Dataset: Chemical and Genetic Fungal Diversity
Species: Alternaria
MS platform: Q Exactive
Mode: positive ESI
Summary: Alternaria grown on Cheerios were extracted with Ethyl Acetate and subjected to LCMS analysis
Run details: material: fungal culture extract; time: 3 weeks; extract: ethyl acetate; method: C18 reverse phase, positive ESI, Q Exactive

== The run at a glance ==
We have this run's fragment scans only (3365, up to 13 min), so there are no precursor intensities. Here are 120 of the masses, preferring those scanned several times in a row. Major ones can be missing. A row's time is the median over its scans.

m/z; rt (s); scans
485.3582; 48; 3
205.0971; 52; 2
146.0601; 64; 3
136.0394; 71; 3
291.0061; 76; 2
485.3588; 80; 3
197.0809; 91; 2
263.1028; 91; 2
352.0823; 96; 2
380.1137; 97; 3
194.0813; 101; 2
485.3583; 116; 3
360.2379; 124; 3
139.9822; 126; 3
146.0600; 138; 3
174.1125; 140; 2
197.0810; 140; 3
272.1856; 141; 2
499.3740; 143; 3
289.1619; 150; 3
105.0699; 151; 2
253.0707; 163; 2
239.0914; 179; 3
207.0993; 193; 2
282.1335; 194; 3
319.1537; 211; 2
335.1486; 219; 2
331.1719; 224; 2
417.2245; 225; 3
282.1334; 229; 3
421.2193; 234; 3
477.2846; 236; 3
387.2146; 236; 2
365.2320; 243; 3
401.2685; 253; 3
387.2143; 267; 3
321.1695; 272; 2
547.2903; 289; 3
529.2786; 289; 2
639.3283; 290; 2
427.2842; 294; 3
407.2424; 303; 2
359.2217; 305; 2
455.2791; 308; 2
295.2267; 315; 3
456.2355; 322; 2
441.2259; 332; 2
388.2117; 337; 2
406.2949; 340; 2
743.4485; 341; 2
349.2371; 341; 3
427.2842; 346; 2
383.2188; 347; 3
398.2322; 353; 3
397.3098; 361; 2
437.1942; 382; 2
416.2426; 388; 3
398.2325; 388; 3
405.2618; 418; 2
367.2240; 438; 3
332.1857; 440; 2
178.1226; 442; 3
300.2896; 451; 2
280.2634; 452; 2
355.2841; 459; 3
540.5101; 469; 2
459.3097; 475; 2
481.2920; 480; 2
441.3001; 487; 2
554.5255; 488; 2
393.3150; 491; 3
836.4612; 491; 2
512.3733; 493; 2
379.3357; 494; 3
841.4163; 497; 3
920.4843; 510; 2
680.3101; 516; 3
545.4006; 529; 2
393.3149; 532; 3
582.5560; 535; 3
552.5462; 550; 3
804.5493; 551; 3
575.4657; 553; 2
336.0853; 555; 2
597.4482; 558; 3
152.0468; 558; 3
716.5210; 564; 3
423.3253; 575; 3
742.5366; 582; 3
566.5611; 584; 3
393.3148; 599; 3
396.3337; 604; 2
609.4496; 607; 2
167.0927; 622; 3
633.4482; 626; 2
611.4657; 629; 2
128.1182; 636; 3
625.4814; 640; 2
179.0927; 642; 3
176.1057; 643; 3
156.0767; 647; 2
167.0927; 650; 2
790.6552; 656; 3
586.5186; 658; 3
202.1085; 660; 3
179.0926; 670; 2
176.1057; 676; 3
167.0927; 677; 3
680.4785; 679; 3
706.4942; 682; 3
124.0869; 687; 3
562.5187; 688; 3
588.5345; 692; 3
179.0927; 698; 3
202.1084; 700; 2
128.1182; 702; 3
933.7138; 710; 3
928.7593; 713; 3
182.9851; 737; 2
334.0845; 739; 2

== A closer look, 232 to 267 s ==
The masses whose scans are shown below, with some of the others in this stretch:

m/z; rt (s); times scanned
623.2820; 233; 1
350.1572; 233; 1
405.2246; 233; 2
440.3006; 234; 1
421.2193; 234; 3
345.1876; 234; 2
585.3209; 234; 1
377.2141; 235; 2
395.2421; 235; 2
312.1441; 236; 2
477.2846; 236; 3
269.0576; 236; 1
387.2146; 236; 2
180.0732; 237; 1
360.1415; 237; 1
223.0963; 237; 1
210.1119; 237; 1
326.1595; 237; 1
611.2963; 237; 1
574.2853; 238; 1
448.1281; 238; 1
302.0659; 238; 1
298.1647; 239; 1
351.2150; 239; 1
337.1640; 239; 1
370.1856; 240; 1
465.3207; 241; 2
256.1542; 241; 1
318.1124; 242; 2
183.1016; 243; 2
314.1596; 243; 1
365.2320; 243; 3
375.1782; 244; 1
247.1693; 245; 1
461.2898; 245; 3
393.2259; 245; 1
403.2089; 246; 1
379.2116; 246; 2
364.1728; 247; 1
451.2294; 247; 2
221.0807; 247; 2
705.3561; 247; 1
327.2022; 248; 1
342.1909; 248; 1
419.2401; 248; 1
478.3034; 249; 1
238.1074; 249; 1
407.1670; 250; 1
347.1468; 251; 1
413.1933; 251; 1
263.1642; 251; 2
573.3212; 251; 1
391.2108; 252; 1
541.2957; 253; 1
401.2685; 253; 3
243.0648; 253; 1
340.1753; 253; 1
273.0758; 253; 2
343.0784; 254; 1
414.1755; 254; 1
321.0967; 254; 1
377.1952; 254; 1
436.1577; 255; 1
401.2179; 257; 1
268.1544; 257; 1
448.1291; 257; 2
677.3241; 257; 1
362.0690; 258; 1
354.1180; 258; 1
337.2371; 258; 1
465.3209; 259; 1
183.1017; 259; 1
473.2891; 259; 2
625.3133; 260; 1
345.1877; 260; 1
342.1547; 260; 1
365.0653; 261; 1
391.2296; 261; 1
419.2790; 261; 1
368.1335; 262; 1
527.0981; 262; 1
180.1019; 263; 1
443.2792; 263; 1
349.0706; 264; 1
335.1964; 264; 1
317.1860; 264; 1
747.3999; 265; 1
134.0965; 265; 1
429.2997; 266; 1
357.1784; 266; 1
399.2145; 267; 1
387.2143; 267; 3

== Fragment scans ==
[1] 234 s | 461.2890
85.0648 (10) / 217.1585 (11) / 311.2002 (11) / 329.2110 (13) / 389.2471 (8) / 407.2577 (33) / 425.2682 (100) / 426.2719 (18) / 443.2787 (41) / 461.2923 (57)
Ion formula C27H41O6+; adduct and structure open. Class: Steroids and steroid derivatives.
Peaks:
85.0648 C5H9O+
217.1585 C15H21O+
311.2002 C21H27O2+
329.2110 C21H29O3+
389.2471 C27H33O2+
407.2577 C27H35O3+ loss of 3 H2O
425.2682 C27H37O4+ loss of 2 H2O
443.2787 C27H39O5+ loss of H2O
461.2923 precursor

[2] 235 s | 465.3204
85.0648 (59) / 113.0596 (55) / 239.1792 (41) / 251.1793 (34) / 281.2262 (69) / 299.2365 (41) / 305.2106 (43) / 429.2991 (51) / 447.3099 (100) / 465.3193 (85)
Formula only (level 4): ion C27H45O6+; adduct uncertain.
Peaks:
85.0648 C5H9O+
113.0596 C6H9O2+
239.1792 C18H23+
251.1793 C19H23+
299.2365 C21H31O+
305.2106 C19H29O3+
429.2991 C27H41O4+ loss of 2 H2O
447.3099 C27H43O5+ loss of H2O
465.3193 precursor

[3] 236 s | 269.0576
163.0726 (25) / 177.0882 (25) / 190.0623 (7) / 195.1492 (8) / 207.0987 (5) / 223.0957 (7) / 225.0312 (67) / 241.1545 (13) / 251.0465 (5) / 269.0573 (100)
Ion formula probably C13H14ClO4+.
Peaks:
190.0623 C11H10O3+•
225.0312 C11H10ClO3+ loss of C2H4O
251.0465 C13H12ClO3+ loss of H2O
269.0573 precursor
Chance of each structure for C13H13ClO4 [M+H]+:
Cc1cc(O)c2c(=O)cc(CC(C)O)oc2c1Cl 0.18
Cc1cc(O)c(Cl)c2oc(CC(C)O)cc(=O)c12 (in silico) 0.04
Cc1c(Cl)c(O)cc2oc(CC(C)O)cc(=O)c12 (in silico) 0.03
other 0.75

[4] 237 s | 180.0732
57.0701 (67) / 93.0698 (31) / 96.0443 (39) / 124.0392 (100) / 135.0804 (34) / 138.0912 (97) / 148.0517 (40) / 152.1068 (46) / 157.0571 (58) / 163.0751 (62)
By mass alone: 96.0443 C5H6NO+, 57.0701 C4H9+. No confident formula. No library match.

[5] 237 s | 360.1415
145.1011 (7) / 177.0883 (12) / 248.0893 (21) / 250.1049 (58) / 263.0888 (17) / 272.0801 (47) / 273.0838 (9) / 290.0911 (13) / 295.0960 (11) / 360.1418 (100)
By mass alone: 145.1011 C11H13+. Ranked ion formulas (unconfirmed): C17H23NNaO6+, score 0.09. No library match.

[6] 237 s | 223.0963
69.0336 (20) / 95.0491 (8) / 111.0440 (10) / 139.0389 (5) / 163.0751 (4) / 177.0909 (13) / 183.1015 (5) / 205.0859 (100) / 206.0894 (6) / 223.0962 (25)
Ion C12H15O4+, likely [M+H]+ of C12H14O4; structure open.
Peaks:
69.0336 C4H5O+
95.0491 C6H7O+
111.0440 C6H7O2+
139.0389 C7H7O3+ loss of C5H8O
163.0751 C10H11O2+ loss of C2H4O2
177.0909 C11H13O2+ loss of CH2O2
205.0859 C12H13O3+ loss of H2O
223.0962 precursor

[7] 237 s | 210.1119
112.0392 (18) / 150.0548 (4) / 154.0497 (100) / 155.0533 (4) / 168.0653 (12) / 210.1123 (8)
Ion C11H16NO3+, likely [M+H]+ of C11H15NO3; structure open.
Peaks:
112.0392 C5H6NO2+ loss of C6H10O
150.0548 C8H8NO2+ loss of C3H8O
154.0497 C7H8NO3+ loss of C4H8
168.0653 C8H10NO3+ loss of C3H6
210.1123 precursor

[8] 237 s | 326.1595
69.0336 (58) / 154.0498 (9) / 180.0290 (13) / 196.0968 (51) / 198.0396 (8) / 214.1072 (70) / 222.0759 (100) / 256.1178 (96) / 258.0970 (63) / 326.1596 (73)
Ion C16H24NO6+, likely [M+H]+ of C16H23NO6; structure open.
Peaks:
69.0336 C4H5O+
154.0498 C7H8NO3+
180.0290 C8H6NO4+
196.0968 C10H14NO3+
198.0396 C8H8NO5+
214.1072 C10H16NO4+
222.0759 C11H12NO4+
256.1178 C12H18NO5+ loss of C4H6O
258.0970 C11H16NO6+ loss of C5H8
326.1596 precursor

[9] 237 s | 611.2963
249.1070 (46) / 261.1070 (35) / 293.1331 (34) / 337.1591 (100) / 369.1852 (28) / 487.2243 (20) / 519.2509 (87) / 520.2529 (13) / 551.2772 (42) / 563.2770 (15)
No confident formula. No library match.

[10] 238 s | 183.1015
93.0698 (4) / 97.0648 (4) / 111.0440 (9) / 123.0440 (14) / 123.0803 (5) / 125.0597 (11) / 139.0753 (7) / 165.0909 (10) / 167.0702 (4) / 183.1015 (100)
Ion C10H15O3+, likely [M+H]+ of C10H14O3; structure open.
Peaks:
93.0698 C7H9+ loss of C3H6O3
97.0648 C6H9O+ loss of C4H6O2
111.0440 C6H7O2+ loss of C4H8O
123.0440 C7H7O2+ loss of C3H8O
123.0803 C8H11O+ loss of C2H4O2
125.0597 C7H9O2+ loss of C3H6O
139.0753 C8H11O2+ loss of C2H4O
165.0909 C10H13O2+ loss of H2O
167.0702 C9H11O3+ loss of CH4
183.1015 precursor

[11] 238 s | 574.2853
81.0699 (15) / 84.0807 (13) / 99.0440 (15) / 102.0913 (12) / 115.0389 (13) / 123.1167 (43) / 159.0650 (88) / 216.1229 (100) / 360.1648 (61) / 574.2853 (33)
Ion formula probably C27H44NO12+.
Peaks:
81.0699 C6H9+
84.0807 C5H10N+
99.0440 C5H7O2+
102.0913 C5H12NO+
115.0389 C5H7O3+
123.1167 C9H15+
159.0650 C7H11O4+
216.1229 C10H18NO4+
360.1648 C16H26NO8+
574.2853 precursor

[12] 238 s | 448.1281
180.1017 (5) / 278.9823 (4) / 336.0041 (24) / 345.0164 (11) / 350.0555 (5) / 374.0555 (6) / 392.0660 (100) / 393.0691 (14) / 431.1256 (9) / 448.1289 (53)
Reads as metal adduct ion.

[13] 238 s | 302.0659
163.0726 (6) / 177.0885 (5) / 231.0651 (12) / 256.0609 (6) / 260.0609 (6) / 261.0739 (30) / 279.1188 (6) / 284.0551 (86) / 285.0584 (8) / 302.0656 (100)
Ion C15H12NO6+, likely [M+H]+ of C15H11NO6; structure open. This scan alone may not settle the call.
Peaks:
231.0651 C13H11O4+ loss of C2HNO2
256.0609 C14H10NO4+ loss of CH2O2
284.0551 C15H10NO5+ loss of H2O
302.0656 precursor

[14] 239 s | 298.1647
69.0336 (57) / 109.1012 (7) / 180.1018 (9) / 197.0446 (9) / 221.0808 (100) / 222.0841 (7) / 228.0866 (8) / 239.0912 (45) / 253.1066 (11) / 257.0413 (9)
Ion C15H24NO5+, likely [M+NH4]+ of C15H20O5; structure open.
Peaks:
69.0336 C4H5O+
109.1012 C8H13+
180.1018 C10H14NO2+
197.0446 C9H9O5+
221.0808 C12H13O4+
228.0866 C10H14NO5+ loss of C5H10
239.0912 C12H15O5+ loss of C3H9N
253.1066 C13H17O5+ loss of C2H7N

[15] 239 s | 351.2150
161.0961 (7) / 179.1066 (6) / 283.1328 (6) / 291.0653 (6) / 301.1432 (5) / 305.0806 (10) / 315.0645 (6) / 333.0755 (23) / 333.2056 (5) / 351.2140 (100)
Ion C18H32NaO5+, likely [M+Na]+ of C18H32O5; structure open.

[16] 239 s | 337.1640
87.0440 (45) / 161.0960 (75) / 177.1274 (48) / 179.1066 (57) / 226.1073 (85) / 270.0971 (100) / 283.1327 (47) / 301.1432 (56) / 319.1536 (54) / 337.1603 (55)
Neutral losses: H2O to 319.1536, 2 H2O to 301.1432, 3 H2O to 283.1327. By mass alone: 87.0440 C4H7O2+. No confident formula. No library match.

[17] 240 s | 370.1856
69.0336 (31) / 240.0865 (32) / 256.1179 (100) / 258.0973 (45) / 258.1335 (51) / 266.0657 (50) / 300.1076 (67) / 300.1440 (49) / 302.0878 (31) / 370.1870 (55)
Ion formula C18H28NO7+; adduct and structure open. This scan alone may not settle the call.
Peaks:
69.0336 C4H5O+
240.0865 C11H14NO5+
256.1179 C12H18NO5+
258.0973 C11H16NO6+
258.1335 C12H20NO5+
300.1076 C13H18NO7+ loss of C5H10
300.1440 C14H22NO6+ loss of C4H6O
370.1870 precursor

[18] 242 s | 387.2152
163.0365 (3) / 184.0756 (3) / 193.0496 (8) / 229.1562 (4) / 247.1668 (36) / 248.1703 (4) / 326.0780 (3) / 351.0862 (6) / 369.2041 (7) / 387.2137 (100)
Ion C21H32NaO5+, likely [M+Na]+ of C21H32O5; structure open.
Peaks:
163.0365 C7H8NaO3+
193.0496 C10H9O4+
229.1562 C14H22NaO+
247.1668 C14H24NaO2+
369.2041 C21H30NaO4+ loss of H2O
387.2137 precursor

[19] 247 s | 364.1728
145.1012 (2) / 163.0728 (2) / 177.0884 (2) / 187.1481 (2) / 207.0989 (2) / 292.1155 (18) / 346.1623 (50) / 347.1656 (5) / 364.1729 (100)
Ion formula probably C17H27NNaO6+.
Peaks:
163.0728 C8H12NaO2+
292.1155 C13H19NNaO5+ loss of C4H8O
346.1623 C17H25NNaO5+ loss of H2O
364.1729 precursor

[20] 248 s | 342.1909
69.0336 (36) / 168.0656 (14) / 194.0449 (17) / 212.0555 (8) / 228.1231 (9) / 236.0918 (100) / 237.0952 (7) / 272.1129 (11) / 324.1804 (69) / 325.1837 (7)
Ion formula probably C17H28NO6+.
Peaks:
69.0336 C4H5O+
168.0656 C8H10NO3+
212.0555 C9H10NO5+
228.1231 C11H18NO4+
272.1129 C12H18NO6+ loss of C5H10
324.1804 C17H26NO5+ loss of H2O

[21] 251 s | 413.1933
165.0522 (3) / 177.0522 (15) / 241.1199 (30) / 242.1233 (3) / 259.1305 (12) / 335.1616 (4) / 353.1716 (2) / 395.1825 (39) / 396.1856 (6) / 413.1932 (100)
Ion C22H30NaO6+, likely [M+Na]+ of C22H30O6; structure open.
Peaks:
165.0522 C7H10NaO3+
177.0522 C8H10NaO3+
241.1199 C14H18NaO2+
259.1305 C14H20NaO3+
335.1616 C20H24NaO3+ loss of C2H6O3
353.1716 C20H26NaO4+ loss of C2H4O2
395.1825 C22H28NaO5+ loss of H2O
413.1932 precursor

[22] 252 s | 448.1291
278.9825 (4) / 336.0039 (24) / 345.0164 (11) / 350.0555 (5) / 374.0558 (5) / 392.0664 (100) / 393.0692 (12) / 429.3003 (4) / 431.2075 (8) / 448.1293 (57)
Reads as metal adduct ion.

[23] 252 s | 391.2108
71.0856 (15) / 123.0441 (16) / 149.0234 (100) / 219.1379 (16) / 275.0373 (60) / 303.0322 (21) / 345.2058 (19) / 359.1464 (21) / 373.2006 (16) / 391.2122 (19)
Elutes with scan 21, and together they fit one molecule, C22H30O6, as [M+Na]+ there and [M+H]+ here. So this ion is probably C22H31O6+.
Peaks:
71.0856 C5H11+
123.0441 C7H7O2+
149.0234 C8H5O3+
219.1379 C14H19O2+
345.2058 C21H29O4+ loss of CH2O2
373.2006 C22H29O5+ loss of H2O
391.2122 precursor

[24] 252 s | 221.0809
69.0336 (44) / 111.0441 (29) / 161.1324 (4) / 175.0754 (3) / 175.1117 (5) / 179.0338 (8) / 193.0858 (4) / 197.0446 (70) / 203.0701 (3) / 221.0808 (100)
Ion formula C12H13O4+; adduct and structure open. This scan alone may not settle the call.
Peaks:
69.0336 C4H5O+
111.0441 C6H7O2+
175.0754 C11H11O2+ loss of CH2O2
179.0338 C9H7O4+ loss of C3H6
193.0858 C11H13O3+ loss of CO
203.0701 C12H11O3+ loss of H2O
221.0808 precursor
Chance of each structure for C12H12O4 [M+H]+:
CC=CC(=O)c1c(O)cc(C=CC)oc1=O 0.05
2-ethyl-6-[(E)-prop-1-enyl]furo[3,2-c]pyran-3,4-dione, CC=Cc1cc2c(c(=O)o1)C(=O)C(CC)O2 0.03
Deoxyradicinin, CC=Cc1cc2c(c(=O)o1)C(=O)CC(C)O2 0.03
other 0.89

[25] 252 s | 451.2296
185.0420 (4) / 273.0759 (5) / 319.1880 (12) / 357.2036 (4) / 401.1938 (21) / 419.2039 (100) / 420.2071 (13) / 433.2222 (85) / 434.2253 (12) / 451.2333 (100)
Neutral losses: CH4O to 419.2039, C5H8O4 to 319.1880. No confident formula. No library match.

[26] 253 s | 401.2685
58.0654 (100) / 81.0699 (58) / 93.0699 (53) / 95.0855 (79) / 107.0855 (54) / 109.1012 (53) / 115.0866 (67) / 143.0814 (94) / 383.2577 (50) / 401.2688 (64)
Neutral losses: H2O to 383.2577. By mass alone: 143.0814 C6H11N2O2+, 115.0866 C5H11N2O+, 109.1012 C8H13+, 107.0855 C8H11+, 95.0855 C7H11+, 93.0699 C7H9+, 81.0699 C6H9+, 58.0654 C3H8N+. No confident formula. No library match.

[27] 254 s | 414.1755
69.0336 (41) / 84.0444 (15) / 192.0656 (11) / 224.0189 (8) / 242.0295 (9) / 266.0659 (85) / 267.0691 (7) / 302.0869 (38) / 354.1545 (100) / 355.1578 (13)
Ion C19H28NO9+, likely [M+H]+ of C19H27NO9; structure open.
Peaks:
69.0336 C4H5O+
84.0444 C4H6NO+
192.0656 C10H10NO3+
224.0189 C9H6NO6+
242.0295 C9H8NO7+
266.0659 C12H12NO6+
302.0869 C12H16NO8+
354.1545 C17H24NO7+ loss of C2H4O2

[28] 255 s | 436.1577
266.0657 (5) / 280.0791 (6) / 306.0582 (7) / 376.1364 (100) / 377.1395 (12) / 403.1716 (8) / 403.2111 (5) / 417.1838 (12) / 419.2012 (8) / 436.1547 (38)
Appears at about the same time as scan 27, and together they fit one molecule, C19H27NO9, as [M+H]+ there and [M+Na]+ here. That would make the ion C19H27NNaO9+.
Peaks:
266.0657 C12H12NO6+
280.0791 C11H15NNaO6+
306.0582 C12H13NNaO7+
376.1364 C17H23NNaO7+ loss of C2H4O2
436.1547 precursor

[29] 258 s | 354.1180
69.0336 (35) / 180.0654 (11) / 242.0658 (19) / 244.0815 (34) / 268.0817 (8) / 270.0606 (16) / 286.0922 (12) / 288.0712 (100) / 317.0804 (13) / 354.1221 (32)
Ion C16H20NO8+, likely [M+H]+ of C16H19NO8; structure open.
Peaks:
69.0336 C4H5O+
180.0654 C9H10NO3+
242.0658 C10H12NO6+
244.0815 C10H14NO6+
268.0817 C12H14NO6+ loss of C4H6O2
270.0606 C11H12NO7+ loss of C5H8O
286.0922 C12H16NO7+ loss of C4H4O
288.0712 C11H14NO8+ loss of C5H6
354.1221 precursor

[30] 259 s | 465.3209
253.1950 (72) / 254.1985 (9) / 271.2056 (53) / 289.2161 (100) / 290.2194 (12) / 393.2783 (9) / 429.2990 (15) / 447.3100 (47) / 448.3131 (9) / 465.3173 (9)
Ion formula C27H45O6+; adduct and structure open. Class: Steroids and steroid derivatives.
Peaks:
253.1950 C19H25+
271.2056 C19H27O+
289.2161 C19H29O2+
393.2783 C27H37O2+
429.2990 C27H41O4+ loss of 2 H2O
447.3100 C27H43O5+ loss of H2O
465.3173 precursor

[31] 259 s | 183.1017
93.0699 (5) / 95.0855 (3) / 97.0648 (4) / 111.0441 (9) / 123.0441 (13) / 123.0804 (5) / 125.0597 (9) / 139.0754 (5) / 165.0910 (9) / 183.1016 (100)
Ion C10H15O3+, likely [M+H]+ of C10H14O3; structure open.
Peaks:
93.0699 C7H9+ loss of C3H6O3
95.0855 C7H11+ loss of C3H4O3
97.0648 C6H9O+ loss of C4H6O2
111.0441 C6H7O2+ loss of C4H8O
123.0441 C7H7O2+ loss of C3H8O
123.0804 C8H11O+ loss of C2H4O2
125.0597 C7H9O2+ loss of C3H6O
139.0754 C8H11O2+ loss of C2H4O
165.0910 C10H13O2+ loss of H2O
183.1016 precursor

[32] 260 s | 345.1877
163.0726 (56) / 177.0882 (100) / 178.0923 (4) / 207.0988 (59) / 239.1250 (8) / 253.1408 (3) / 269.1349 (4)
Ion formula probably C13H25N6O5+. This ion alone may not settle the call.
Peaks:
163.0726 C6H7N6+
177.0882 C7H9N6+
239.1250 C9H15N6O2+
269.1349 C10H17N6O3+ loss of C3H8O2

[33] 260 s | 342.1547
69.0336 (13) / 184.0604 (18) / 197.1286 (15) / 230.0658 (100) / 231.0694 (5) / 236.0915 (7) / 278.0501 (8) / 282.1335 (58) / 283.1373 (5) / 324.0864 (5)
Ion formula probably C16H24NO7+.
Peaks:
69.0336 C4H5O+
184.0604 C8H10NO4+
230.0658 C9H12NO6+
236.0915 C12H14NO4+
282.1335 C14H20NO5+ loss of C2H4O2

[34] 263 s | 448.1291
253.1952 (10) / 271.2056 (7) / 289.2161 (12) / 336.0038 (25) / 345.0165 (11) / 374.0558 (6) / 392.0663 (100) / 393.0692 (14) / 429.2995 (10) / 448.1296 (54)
Reads as metal adduct ion.

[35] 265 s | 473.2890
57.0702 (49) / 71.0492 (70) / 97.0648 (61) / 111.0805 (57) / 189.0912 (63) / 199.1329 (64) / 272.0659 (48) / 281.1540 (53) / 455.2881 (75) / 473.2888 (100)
Ion formula C28H41O6+; adduct and structure open.
Peaks:
57.0702 C4H9+
71.0492 C4H7O+
97.0648 C6H9O+
111.0805 C7H11O+
189.0912 C12H13O2+
199.1329 C11H19O3+
281.1540 C19H21O2+
473.2888 precursor

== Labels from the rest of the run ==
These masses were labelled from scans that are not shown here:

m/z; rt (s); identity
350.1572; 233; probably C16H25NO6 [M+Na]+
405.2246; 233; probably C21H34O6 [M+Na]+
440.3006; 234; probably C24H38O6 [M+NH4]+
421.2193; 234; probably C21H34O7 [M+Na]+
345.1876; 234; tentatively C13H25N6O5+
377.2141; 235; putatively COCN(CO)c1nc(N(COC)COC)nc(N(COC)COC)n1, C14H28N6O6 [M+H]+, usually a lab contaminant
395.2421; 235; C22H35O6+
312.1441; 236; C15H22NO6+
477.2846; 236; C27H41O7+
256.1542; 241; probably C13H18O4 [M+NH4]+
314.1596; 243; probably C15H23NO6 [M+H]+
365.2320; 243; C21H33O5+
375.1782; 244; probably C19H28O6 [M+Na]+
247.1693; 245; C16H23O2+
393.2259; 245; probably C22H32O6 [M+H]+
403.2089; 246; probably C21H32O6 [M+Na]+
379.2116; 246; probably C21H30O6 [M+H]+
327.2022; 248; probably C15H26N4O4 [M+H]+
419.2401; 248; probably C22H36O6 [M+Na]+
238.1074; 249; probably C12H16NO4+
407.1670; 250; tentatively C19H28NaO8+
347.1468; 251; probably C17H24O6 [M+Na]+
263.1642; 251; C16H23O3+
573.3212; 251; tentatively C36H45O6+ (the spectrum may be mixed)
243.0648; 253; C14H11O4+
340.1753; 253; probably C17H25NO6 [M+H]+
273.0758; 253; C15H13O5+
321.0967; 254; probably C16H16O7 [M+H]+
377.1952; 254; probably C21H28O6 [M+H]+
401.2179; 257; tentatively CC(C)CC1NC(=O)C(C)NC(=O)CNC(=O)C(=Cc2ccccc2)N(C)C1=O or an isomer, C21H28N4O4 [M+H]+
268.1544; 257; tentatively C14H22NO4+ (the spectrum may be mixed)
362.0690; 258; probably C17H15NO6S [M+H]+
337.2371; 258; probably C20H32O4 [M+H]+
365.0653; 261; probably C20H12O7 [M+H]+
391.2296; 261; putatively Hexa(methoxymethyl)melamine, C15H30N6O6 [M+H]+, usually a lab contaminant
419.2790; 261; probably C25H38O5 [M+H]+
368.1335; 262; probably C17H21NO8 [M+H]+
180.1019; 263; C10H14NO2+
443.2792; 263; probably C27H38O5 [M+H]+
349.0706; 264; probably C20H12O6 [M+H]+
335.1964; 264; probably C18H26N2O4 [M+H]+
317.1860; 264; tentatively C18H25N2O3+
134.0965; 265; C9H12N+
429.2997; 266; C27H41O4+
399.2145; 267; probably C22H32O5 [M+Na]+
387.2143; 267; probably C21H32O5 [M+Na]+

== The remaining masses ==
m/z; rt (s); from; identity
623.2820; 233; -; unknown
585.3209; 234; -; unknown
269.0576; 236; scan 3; tentatively C13H14ClO4+
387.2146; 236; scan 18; probably C21H32O5 [M+Na]+
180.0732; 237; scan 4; unknown
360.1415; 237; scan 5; unknown
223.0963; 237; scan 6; probably C12H14O4 [M+H]+
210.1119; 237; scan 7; probably C11H15NO3 [M+H]+
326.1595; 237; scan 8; probably C16H23NO6 [M+H]+
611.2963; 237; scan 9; unknown
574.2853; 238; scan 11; tentatively C27H44NO12+
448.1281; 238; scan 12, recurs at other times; probably a metal adduct ion (perhaps background, or a peak's tail)
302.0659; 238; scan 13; probably C15H11NO6 [M+H]+
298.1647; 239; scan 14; probably C15H20O5 [M+NH4]+
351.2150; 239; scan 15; probably C18H32O5 [M+Na]+
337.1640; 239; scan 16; unknown
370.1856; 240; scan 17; probably C18H28NO7+
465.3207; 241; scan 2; C27H45O6+
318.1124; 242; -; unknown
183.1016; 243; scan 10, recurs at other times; probably C10H14O3 [M+H]+ (perhaps background, or a peak's tail)
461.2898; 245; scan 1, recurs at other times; C27H41O6+ (perhaps background, or a peak's tail)
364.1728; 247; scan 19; tentatively C17H27NNaO6+
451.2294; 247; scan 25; unknown
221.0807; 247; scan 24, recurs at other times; probably C12H13O4+ (perhaps background, or a peak's tail)
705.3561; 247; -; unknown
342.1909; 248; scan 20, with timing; probably [M+NH4]+ of the molecule that gives 347.1468 (C17H24O6)
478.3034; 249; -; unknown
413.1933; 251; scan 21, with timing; probably [M+Na]+ of the molecule that gives 391.2108 (C22H30O6)
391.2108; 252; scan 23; probably C22H30O6 [M+H]+
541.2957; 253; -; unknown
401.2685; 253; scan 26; unknown
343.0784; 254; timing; probably [M+Na]+ of the molecule that gives 321.0967 (C16H16O7)
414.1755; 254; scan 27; probably C19H27NO9 [M+H]+
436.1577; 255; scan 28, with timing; probably [M+Na]+ of the molecule that gives 414.1755 (C19H27NO9)
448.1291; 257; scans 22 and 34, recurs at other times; probably a metal adduct ion (perhaps background, or a peak's tail)
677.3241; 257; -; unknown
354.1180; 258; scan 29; probably C16H19NO8 [M+H]+
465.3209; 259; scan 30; C27H45O6+
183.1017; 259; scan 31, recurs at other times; probably C10H14O3 [M+H]+ (perhaps background, or a peak's tail)
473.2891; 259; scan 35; C28H41O6+
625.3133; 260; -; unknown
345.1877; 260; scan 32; tentatively C13H25N6O5+
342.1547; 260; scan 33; tentatively C16H24NO7+
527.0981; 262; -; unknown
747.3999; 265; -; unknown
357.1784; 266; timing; probably [M+Na]+ of the molecule that gives 335.1964 (C18H26N2O4)

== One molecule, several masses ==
- At 251 s, 2 masses probably come from one molecule, C17H24O6: 347.1468 [M+Na]+ and 342.1909 [M+NH4]+.
- At 252 s, 2 masses probably come from one molecule, C22H30O6: 391.2108 [M+H]+ and 413.1933 [M+Na]+.
- At 254 s, 2 masses probably come from one molecule, C19H27NO9: 414.1755 [M+H]+ and 436.1577 [M+Na]+.
- At 254 s, 2 masses probably come from one molecule, C16H16O7: 321.0967 [M+H]+ and 343.0784 [M+Na]+.
- At 264 s, 2 masses probably come from one molecule, C18H26N2O4: 335.1964 [M+H]+ and 357.1784 [M+Na]+.